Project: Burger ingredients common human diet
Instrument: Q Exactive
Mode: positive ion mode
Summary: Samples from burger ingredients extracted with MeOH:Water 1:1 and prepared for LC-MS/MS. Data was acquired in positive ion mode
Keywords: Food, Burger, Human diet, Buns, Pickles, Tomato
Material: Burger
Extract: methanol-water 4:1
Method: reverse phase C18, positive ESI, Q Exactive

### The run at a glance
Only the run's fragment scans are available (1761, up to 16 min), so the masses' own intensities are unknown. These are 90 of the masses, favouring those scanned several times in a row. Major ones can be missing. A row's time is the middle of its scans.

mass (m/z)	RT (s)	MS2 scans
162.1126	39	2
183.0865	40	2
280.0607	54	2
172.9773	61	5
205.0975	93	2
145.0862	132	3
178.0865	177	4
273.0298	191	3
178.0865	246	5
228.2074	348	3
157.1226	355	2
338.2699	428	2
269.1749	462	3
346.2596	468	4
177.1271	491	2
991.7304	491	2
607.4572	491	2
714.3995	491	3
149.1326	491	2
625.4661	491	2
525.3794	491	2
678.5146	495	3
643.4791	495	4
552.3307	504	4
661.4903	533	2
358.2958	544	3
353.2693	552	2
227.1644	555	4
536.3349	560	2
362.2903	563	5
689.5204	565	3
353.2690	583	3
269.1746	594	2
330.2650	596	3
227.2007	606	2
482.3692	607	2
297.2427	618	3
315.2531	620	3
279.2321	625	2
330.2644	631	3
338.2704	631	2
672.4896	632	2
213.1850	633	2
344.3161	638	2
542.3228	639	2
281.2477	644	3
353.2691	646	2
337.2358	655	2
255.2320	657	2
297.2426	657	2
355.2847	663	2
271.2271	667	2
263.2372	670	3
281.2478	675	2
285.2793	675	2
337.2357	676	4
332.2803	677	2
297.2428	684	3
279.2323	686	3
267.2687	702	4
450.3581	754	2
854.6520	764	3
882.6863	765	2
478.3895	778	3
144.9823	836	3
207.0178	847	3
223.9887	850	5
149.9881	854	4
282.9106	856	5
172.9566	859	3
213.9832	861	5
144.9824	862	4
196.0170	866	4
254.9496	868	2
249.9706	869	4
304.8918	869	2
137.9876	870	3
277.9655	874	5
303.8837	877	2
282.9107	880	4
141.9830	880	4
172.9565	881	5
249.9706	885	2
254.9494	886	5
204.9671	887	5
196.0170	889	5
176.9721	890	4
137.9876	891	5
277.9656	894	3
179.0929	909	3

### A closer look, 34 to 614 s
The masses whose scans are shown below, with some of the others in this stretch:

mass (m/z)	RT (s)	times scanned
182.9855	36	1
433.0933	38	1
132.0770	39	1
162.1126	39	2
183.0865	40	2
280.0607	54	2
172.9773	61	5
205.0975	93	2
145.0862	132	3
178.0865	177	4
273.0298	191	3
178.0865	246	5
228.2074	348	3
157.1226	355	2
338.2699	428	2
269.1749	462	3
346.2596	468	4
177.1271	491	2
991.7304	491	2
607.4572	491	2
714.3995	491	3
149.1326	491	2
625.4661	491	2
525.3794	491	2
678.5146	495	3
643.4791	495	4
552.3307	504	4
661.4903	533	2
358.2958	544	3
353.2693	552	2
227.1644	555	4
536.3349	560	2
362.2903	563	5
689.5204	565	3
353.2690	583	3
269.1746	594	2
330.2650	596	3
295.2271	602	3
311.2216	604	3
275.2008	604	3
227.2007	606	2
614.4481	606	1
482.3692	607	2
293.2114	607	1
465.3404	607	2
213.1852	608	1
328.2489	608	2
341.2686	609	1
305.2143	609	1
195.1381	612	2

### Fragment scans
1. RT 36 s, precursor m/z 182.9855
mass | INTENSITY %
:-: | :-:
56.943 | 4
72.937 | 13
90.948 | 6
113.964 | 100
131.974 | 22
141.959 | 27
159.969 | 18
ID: Reads as inorganic or metal-containing ion.

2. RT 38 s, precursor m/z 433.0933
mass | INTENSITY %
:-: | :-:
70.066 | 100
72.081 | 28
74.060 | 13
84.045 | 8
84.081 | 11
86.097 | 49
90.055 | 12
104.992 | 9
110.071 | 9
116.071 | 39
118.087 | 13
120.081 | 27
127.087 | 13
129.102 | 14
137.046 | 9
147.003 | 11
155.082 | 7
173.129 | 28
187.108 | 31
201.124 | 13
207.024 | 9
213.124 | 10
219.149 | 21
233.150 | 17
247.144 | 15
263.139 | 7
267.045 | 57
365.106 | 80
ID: By mass alone: 173.129 C8H17N2O2+, 155.082 C7H11N2O2+, 137.046 C5H5N4O+, 129.102 C6H13N2O+, 127.087 C6H11N2O+, 120.081 C8H10N+, 118.087 C5H12NO2+, 116.071 C5H10NO2+, 110.071 C5H8N3+, 90.055 C3H8NO2+, 86.097 C5H12N+, 84.081 C5H10N+, 84.045 C4H6NO+, 74.060 C3H8NO+, 72.081 C4H10N+, 70.066 C4H8N+. Possible markers: 120.081 (phenylalanine immonium), 86.097 (leucine or isoleucine immonium), 70.066 (proline immonium). Formula: undetermined. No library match.

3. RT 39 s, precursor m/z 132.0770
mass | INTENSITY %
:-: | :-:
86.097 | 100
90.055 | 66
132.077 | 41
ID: Composition C4H10N3O2+; not identified further.

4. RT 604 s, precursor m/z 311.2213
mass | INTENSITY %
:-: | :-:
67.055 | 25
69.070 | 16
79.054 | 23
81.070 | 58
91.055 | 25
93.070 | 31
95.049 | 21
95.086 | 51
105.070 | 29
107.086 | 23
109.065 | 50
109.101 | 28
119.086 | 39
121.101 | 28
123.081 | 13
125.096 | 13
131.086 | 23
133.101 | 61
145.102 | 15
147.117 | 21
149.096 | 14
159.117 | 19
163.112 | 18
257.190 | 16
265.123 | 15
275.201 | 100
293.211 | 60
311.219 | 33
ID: Composition C18H31O4+; not identified further. Class: Fatty Acyls.
Fragment ions: 311.219: precursor; 293.211: C18H29O3+ (loss of H2O); 275.201: C18H27O2+ (loss of 2 H2O); 257.190: C18H25O+ (loss of 3 H2O); 163.112: C11H15O+; 159.117: C12H15+; 149.096: C10H13O+; 147.117: C11H15+; 145.102: C11H13+; 133.101: C10H13+; 131.086: C10H11+; 125.096: C8H13O+; 123.081: C8H11O+; 121.101: C9H13+; 119.086: C9H11+; 109.101: C8H13+; 109.065: C7H9O+; 107.086: C8H11+; 105.070: C8H9+; 95.086: C7H11+; 95.049: C6H7O+; 93.070: C7H9+; 91.055: C7H7+; 81.070: C6H9+; 79.054: C6H7+; 69.070: C5H9+; 67.055: C5H7+

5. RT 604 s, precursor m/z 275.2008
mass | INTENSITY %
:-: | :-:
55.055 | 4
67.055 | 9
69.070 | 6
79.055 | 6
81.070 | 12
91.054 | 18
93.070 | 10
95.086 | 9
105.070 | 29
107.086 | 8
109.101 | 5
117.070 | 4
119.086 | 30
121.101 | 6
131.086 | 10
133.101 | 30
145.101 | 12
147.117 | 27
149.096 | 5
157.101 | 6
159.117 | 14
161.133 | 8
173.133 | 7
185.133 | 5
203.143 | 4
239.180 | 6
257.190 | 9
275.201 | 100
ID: Composition C18H27O2+; not identified further. Class: Fatty Acyls.
Fragment ions: 275.201: precursor; 257.190: C18H25O+ (loss of H2O); 239.180: C18H23+ (loss of 2 H2O); 203.143: C14H19O+ (loss of C4H8O); 185.133: C14H17+ (loss of C4H10O2); 173.133: C13H17+; 161.133: C12H17+; 159.117: C12H15+; 157.101: C12H13+; 149.096: C10H13O+; 147.117: C11H15+; 145.101: C11H13+; 133.101: C10H13+; 131.086: C10H11+; 121.101: C9H13+; 119.086: C9H11+; 117.070: C9H9+; 109.101: C8H13+; 107.086: C8H11+; 105.070: C8H9+; 95.086: C7H11+; 93.070: C7H9+; 91.054: C7H7+; 81.070: C6H9+; 79.055: C6H7+; 69.070: C5H9+; 67.055: C5H7+; 55.055: C4H7+

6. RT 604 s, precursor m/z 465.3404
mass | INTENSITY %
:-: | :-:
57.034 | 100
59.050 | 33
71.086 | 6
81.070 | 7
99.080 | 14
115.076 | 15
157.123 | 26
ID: Composition C24H49O8+; not identified further. Class: Organooxygen compounds.
Fragment ions: 157.123: C9H17O2+; 115.076: C6H11O2+; 99.080: C6H11O+; 81.070: C6H9+; 71.086: C5H11+; 59.050: C3H7O+; 57.034: C3H5O+

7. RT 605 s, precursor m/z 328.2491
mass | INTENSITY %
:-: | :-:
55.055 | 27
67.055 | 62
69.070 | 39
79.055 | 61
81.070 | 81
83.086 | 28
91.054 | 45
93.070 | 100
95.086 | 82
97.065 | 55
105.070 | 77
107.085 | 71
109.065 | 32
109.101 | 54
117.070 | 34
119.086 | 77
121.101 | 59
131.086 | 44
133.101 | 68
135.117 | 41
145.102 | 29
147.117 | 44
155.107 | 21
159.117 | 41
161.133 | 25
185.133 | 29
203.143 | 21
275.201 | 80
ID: Ion C18H34NO4+, likely [M+NH4]+ of C18H30O4; structure open.
Fragment ions: 275.201: C18H27O2+ (loss of 2 H2O + NH3); 161.133: C12H17+; 159.117: C12H15+; 155.107: C9H15O2+; 147.117: C11H15+; 145.102: C11H13+; 135.117: C10H15+; 133.101: C10H13+; 131.086: C10H11+; 121.101: C9H13+; 119.086: C9H11+; 117.070: C9H9+; 109.101: C8H13+; 109.065: C7H9O+; 107.085: C8H11+; 105.070: C8H9+; 97.065: C6H9O+; 95.086: C7H11+; 93.070: C7H9+; 91.054: C7H7+; 83.086: C6H11+; 81.070: C6H9+; 79.055: C6H7+; 69.070: C5H9+; 67.055: C5H7+; 55.055: C4H7+

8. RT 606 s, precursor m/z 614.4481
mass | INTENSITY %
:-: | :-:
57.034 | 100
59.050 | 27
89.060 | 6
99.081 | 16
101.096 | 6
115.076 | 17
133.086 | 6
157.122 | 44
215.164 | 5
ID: Ion C30H64NO11+, likely [M+NH4]+ of C30H60O11; structure open.
Fragment ions: 215.164: C12H23O3+; 157.122: C9H17O2+; 133.086: C6H13O3+; 115.076: C6H11O2+; 101.096: C6H13O+; 99.081: C6H11O+; 89.060: C4H9O2+; 59.050: C3H7O+; 57.034: C3H5O+
Possible structures for C30H60O11 [M+NH4]+ (probability): C=CCOCC(C)OCC(C)OCC(C)OCC(C)OCC(C)OCC(C)OCC(C)OCCOCCOCCO (in silico): 7%; CC(O)COC(C)COC(C)COC(C)COC(C)COC(C)COC(C)COC(C)COC(C)COCC1CO1 (in silico): 3%; something else: 90%

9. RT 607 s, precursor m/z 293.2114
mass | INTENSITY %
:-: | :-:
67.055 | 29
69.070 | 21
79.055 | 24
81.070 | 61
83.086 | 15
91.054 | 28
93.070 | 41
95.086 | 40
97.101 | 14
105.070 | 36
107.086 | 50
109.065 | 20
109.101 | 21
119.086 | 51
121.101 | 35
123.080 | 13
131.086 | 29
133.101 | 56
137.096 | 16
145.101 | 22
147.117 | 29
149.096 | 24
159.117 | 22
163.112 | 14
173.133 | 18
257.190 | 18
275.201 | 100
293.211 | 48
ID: Composition C18H29O3+; not identified further.
Fragment ions: 293.211: precursor; 275.201: C18H27O2+ (loss of H2O); 257.190: C18H25O+ (loss of 2 H2O); 173.133: C13H17+; 163.112: C11H15O+; 159.117: C12H15+; 149.096: C10H13O+; 147.117: C11H15+; 145.101: C11H13+; 137.096: C9H13O+; 133.101: C10H13+; 131.086: C10H11+; 123.080: C8H11O+; 121.101: C9H13+; 119.086: C9H11+; 109.101: C8H13+; 109.065: C7H9O+; 107.086: C8H11+; 105.070: C8H9+; 97.101: C7H13+; 95.086: C7H11+; 93.070: C7H9+; 91.054: C7H7+; 83.086: C6H11+; 81.070: C6H9+; 79.055: C6H7+; 69.070: C5H9+; 67.055: C5H7+

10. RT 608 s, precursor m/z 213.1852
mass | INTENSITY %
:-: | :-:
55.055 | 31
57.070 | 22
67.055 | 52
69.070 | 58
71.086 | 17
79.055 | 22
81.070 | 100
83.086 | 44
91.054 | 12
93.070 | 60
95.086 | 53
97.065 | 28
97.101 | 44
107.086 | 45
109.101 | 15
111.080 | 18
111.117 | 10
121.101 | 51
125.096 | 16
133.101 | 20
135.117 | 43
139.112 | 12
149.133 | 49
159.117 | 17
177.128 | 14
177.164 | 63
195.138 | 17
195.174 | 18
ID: Level 3: related to the [M+H-H2O]+ ion of 16-hydroxypalmitic acid, O=C(O)CCCCCCCCCCCCCCCO, with -C3H6 (-42.0470 Da). That gives C13H25O2+. The formula is firmer than the structure.
Fragment ions: 195.174: C13H23O+ (loss of H2O); 177.164: C13H21+ (loss of 2 H2O); 149.133: C11H17+; 139.112: C9H15O+ (loss of C4H10O); 135.117: C10H15+; 125.096: C8H13O+ (loss of C5H12O); 111.117: C8H15+; 111.080: C7H11O+; 109.101: C8H13+; 107.086: C8H11+; 97.101: C7H13+; 97.065: C6H9O+; 95.086: C7H11+; 93.070: C7H9+; 91.054: C7H7+; 83.086: C6H11+; 81.070: C6H9+; 79.055: C6H7+; 71.086: C5H11+; 69.070: C5H9+; 67.055: C5H7+; 57.070: C4H9+; 55.055: C4H7+

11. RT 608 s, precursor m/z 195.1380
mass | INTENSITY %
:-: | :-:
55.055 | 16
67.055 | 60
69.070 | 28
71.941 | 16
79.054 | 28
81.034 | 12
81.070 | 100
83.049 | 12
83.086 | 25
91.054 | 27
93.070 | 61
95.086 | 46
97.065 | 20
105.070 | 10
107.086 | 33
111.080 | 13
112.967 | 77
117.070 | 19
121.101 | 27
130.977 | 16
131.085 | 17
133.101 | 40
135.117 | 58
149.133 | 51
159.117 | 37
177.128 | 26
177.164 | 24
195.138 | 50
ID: Composition C12H19O2+; not identified further. May be an in-source fragment.
Fragment ions: 195.138: precursor; 177.128: C12H17O+ (loss of H2O); 159.117: C12H15+ (loss of 2 H2O); 149.133: C11H17+ (loss of CH2O2); 135.117: C10H15+ (loss of C2H4O2); 133.101: C10H13+ (loss of C2H6O2); 131.085: C10H11+; 121.101: C9H13+ (loss of C3H6O2); 117.070: C9H9+; 111.080: C7H11O+ (loss of C5H8O); 107.086: C8H11+ (loss of C4H8O2); 105.070: C8H9+ (loss of C4H10O2); 97.065: C6H9O+ (loss of C6H10O); 95.086: C7H11+; 93.070: C7H9+; 91.054: C7H7+; 83.086: C6H11+; 83.049: C5H7O+; 81.070: C6H9+; 81.034: C5H5O+; 79.054: C6H7+; 69.070: C5H9+; 67.055: C5H7+; 55.055: C4H7+

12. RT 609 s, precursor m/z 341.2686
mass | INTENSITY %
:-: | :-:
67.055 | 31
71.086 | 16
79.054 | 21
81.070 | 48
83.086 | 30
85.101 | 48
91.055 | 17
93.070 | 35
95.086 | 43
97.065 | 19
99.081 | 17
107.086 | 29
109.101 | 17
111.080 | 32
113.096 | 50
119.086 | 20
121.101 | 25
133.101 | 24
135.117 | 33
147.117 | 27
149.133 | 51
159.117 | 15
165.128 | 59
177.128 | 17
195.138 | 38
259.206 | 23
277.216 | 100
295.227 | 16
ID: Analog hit: Sterebin A | CC(=O)C=CC1C(C)(O)C(O)C(O)C2C(C)(C)CCCC21C | [M+H]+ | delta +30.0470 | +C2H6. That gives C20H36O4 ([M+H]+). The formula is firmer than the structure.
Fragment ions: 165.128: C11H17O+; 159.117: C12H15+; 149.133: C11H17+; 147.117: C11H15+; 135.117: C10H15+; 133.101: C10H13+; 121.101: C9H13+; 119.086: C9H11+; 113.096: C7H13O+; 111.080: C7H11O+; 109.101: C8H13+; 107.086: C8H11+; 99.081: C6H11O+; 97.065: C6H9O+; 95.086: C7H11+; 93.070: C7H9+; 91.055: C7H7+; 85.101: C6H13+; 83.086: C6H11+; 81.070: C6H9+; 79.054: C6H7+; 71.086: C5H11+; 67.055: C5H7+

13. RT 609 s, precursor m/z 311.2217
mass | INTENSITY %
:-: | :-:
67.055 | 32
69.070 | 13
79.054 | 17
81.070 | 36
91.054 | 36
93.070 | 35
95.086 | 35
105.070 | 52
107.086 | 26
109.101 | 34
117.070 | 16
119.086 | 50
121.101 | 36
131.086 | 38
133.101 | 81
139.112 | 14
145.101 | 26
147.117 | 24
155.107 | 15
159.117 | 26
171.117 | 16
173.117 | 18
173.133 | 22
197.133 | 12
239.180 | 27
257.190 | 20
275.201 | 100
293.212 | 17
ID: Composition C18H31O4+; not identified further. Class: Fatty Acyls.
Fragment ions: 293.212: C18H29O3+ (loss of H2O); 275.201: C18H27O2+ (loss of 2 H2O); 257.190: C18H25O+ (loss of 3 H2O); 239.180: C18H23+; 197.133: C15H17+; 173.117: C9H17O3+; 171.117: C13H15+; 159.117: C12H15+; 155.107: C9H15O2+; 147.117: C11H15+; 145.101: C11H13+; 139.112: C9H15O+; 133.101: C10H13+; 131.086: C10H11+; 121.101: C9H13+; 119.086: C9H11+; 117.070: C9H9+; 109.101: C8H13+; 107.086: C8H11+; 105.070: C8H9+; 95.086: C7H11+; 93.070: C7H9+; 91.054: C7H7+; 81.070: C6H9+; 79.054: C6H7+; 69.070: C5H9+; 67.055: C5H7+

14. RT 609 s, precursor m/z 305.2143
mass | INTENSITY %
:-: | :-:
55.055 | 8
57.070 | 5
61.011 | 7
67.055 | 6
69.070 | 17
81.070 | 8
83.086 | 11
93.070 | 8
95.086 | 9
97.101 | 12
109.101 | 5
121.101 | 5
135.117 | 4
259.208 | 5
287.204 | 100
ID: Ion C16H33O3S+, likely [M+H]+ of C16H32O3S; structure open.
Fragment ions: 287.204: C16H31O2S+ (loss of H2O); 135.117: C10H15+; 121.101: C9H13+; 109.101: C8H13+; 97.101: C7H13+; 95.086: C7H11+; 93.070: C7H9+; 83.086: C6H11+; 81.070: C6H9+; 69.070: C5H9+; 67.055: C5H7+; 61.011: C2H5S+; 57.070: C4H9+; 55.055: C4H7+

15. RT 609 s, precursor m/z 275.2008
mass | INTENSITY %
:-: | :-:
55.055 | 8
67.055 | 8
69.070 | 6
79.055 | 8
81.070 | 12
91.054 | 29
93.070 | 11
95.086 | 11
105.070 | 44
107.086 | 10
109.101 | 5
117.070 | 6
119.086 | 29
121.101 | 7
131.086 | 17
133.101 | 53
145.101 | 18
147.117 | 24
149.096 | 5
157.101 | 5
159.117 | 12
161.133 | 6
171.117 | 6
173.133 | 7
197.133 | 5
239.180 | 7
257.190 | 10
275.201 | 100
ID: Composition C18H27O2+; not identified further. May be an in-source fragment.
Fragment ions: 275.201: precursor; 257.190: C18H25O+ (loss of H2O); 239.180: C18H23+ (loss of 2 H2O); 197.133: C15H17+; 173.133: C13H17+; 171.117: C13H15+; 161.133: C12H17+; 159.117: C12H15+; 157.101: C12H13+; 149.096: C10H13O+; 147.117: C11H15+; 145.101: C11H13+; 133.101: C10H13+; 131.086: C10H11+; 121.101: C9H13+; 119.086: C9H11+; 117.070: C9H9+; 109.101: C8H13+; 107.086: C8H11+; 105.070: C8H9+; 95.086: C7H11+; 93.070: C7H9+; 91.054: C7H7+; 81.070: C6H9+; 79.055: C6H7+; 69.070: C5H9+; 67.055: C5H7+; 55.055: C4H7+

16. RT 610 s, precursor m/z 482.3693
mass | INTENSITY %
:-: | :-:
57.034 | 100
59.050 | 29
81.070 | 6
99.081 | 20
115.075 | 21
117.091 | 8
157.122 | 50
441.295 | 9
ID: Ion C24H52NO8+, likely [M+NH4]+ of C24H48O8; structure open. Class: Organooxygen compounds.
Fragment ions: 157.122: C9H17O2+; 117.091: C6H13O2+; 115.075: C6H11O2+; 99.081: C6H11O+; 81.070: C6H9+; 59.050: C3H7O+; 57.034: C3H5O+
Possible structures for C24H48O8 [M+NH4]+ (probability): C=CCOCC(C)OCC(C)OCC(C)OCC(C)OCC(C)OCC(C)OCC(C)O (in silico): 22%; something else: 78%

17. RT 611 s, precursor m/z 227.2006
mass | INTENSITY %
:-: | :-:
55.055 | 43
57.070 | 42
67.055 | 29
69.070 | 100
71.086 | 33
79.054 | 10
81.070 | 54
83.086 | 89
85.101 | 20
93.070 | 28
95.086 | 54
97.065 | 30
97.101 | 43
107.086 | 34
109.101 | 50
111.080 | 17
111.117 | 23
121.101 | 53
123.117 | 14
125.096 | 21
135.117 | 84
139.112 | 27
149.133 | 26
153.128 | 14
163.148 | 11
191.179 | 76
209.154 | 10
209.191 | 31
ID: Composition C14H27O2+; not identified further.
Fragment ions: 209.191: C14H25O+ (loss of H2O); 191.179: C14H23+ (loss of 2 H2O); 163.148: C12H19+; 153.128: C10H17O+ (loss of C4H10O); 149.133: C11H17+; 139.112: C9H15O+ (loss of C5H12O); 125.096: C8H13O+; 123.117: C9H15+; 121.101: C9H13+; 111.117: C8H15+; 111.080: C7H11O+; 109.101: C8H13+; 107.086: C8H11+; 97.101: C7H13+; 97.065: C6H9O+; 95.086: C7H11+; 93.070: C7H9+; 85.101: C6H13+; 83.086: C6H11+; 81.070: C6H9+; 79.054: C6H7+; 71.086: C5H11+; 69.070: C5H9+; 67.055: C5H7+; 57.070: C4H9+; 55.055: C4H7+

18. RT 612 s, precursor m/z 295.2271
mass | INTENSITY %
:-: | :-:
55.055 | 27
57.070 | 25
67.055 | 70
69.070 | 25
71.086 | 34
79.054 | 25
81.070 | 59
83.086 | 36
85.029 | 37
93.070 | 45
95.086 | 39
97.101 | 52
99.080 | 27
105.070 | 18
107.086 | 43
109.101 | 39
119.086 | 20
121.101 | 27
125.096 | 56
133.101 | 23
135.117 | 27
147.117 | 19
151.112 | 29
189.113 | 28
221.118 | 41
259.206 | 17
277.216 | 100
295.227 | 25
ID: Composition C18H31O3+; not identified further. Class: Fatty Acyls.
Fragment ions: 295.227: precursor; 277.216: C18H29O2+ (loss of H2O); 259.206: C18H27O+ (loss of 2 H2O); 151.112: C10H15O+; 147.117: C11H15+; 135.117: C10H15+; 133.101: C10H13+; 125.096: C8H13O+; 121.101: C9H13+; 119.086: C9H11+; 109.101: C8H13+; 107.086: C8H11+; 105.070: C8H9+; 99.080: C6H11O+; 97.101: C7H13+; 95.086: C7H11+; 93.070: C7H9+; 85.029: C4H5O2+; 83.086: C6H11+; 81.070: C6H9+; 79.054: C6H7+; 71.086: C5H11+; 69.070: C5H9+; 67.055: C5H7+; 57.070: C4H9+; 55.055: C4H7+

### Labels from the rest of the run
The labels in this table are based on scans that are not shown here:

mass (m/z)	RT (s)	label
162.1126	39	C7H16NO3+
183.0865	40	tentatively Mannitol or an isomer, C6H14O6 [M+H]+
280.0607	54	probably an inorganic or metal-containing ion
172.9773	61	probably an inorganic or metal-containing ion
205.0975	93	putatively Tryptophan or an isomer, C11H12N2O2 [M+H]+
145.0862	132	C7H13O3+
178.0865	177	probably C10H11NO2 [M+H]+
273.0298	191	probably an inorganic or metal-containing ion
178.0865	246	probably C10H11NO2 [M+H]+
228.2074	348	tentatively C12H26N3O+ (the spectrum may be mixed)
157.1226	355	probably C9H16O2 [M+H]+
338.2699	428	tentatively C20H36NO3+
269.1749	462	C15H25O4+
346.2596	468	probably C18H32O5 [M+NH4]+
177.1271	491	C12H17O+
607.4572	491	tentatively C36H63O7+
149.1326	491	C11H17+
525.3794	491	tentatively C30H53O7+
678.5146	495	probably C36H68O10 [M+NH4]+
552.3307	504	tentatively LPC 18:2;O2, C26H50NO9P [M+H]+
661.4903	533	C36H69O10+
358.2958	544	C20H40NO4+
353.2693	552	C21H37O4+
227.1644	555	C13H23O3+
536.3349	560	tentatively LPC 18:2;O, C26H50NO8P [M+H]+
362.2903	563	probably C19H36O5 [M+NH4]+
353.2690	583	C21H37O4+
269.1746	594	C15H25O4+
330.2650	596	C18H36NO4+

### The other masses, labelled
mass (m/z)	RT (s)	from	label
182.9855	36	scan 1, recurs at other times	probably an inorganic or metal-containing ion (perhaps background, or a peak's tail)
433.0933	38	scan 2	unknown
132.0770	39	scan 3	probably C4H10N3O2+
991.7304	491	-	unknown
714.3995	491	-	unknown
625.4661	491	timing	probably [M+H-2H2O]+ of the molecule that gives 678.5146 (C36H68O10)
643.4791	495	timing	probably [M+H-H2O]+ of the molecule that gives 678.5146 (C36H68O10)
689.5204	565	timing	probably [2M+H]+ of the molecule that gives 362.2903 (C19H36O5)
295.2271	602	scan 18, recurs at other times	C18H31O3+ (perhaps background, or a peak's tail)
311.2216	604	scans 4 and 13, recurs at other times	C18H31O4+ (perhaps background, or a peak's tail)
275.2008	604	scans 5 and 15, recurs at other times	C18H27O2+ (perhaps background, or a peak's tail)
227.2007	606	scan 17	C14H27O2+
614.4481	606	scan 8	probably C30H60O11 [M+NH4]+, in a PEG-type series, so probably a contaminant
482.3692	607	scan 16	probably C24H48O8 [M+NH4]+, in a PEG-type series, so probably a contaminant
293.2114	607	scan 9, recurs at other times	C18H29O3+ (perhaps background, or a peak's tail)
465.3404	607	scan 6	C24H49O8+
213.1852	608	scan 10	C13H25O2+
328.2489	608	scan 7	probably C18H30O4 [M+NH4]+
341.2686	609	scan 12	probably C20H36O4 [M+H]+
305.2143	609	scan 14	probably C16H32O3S [M+H]+
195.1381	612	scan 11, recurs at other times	C12H19O2+ (perhaps background, or a peak's tail)

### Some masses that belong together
- At 495 s, 3 masses probably come from one molecule, C36H68O10: 678.5146 [M+NH4]+, 643.4791 [M+H-H2O]+ and 625.4661 [M+H-2H2O]+.
- At 563 s, 2 masses probably come from one molecule, C19H36O5: 362.2903 [M+NH4]+ and 689.5204 [2M+H]+.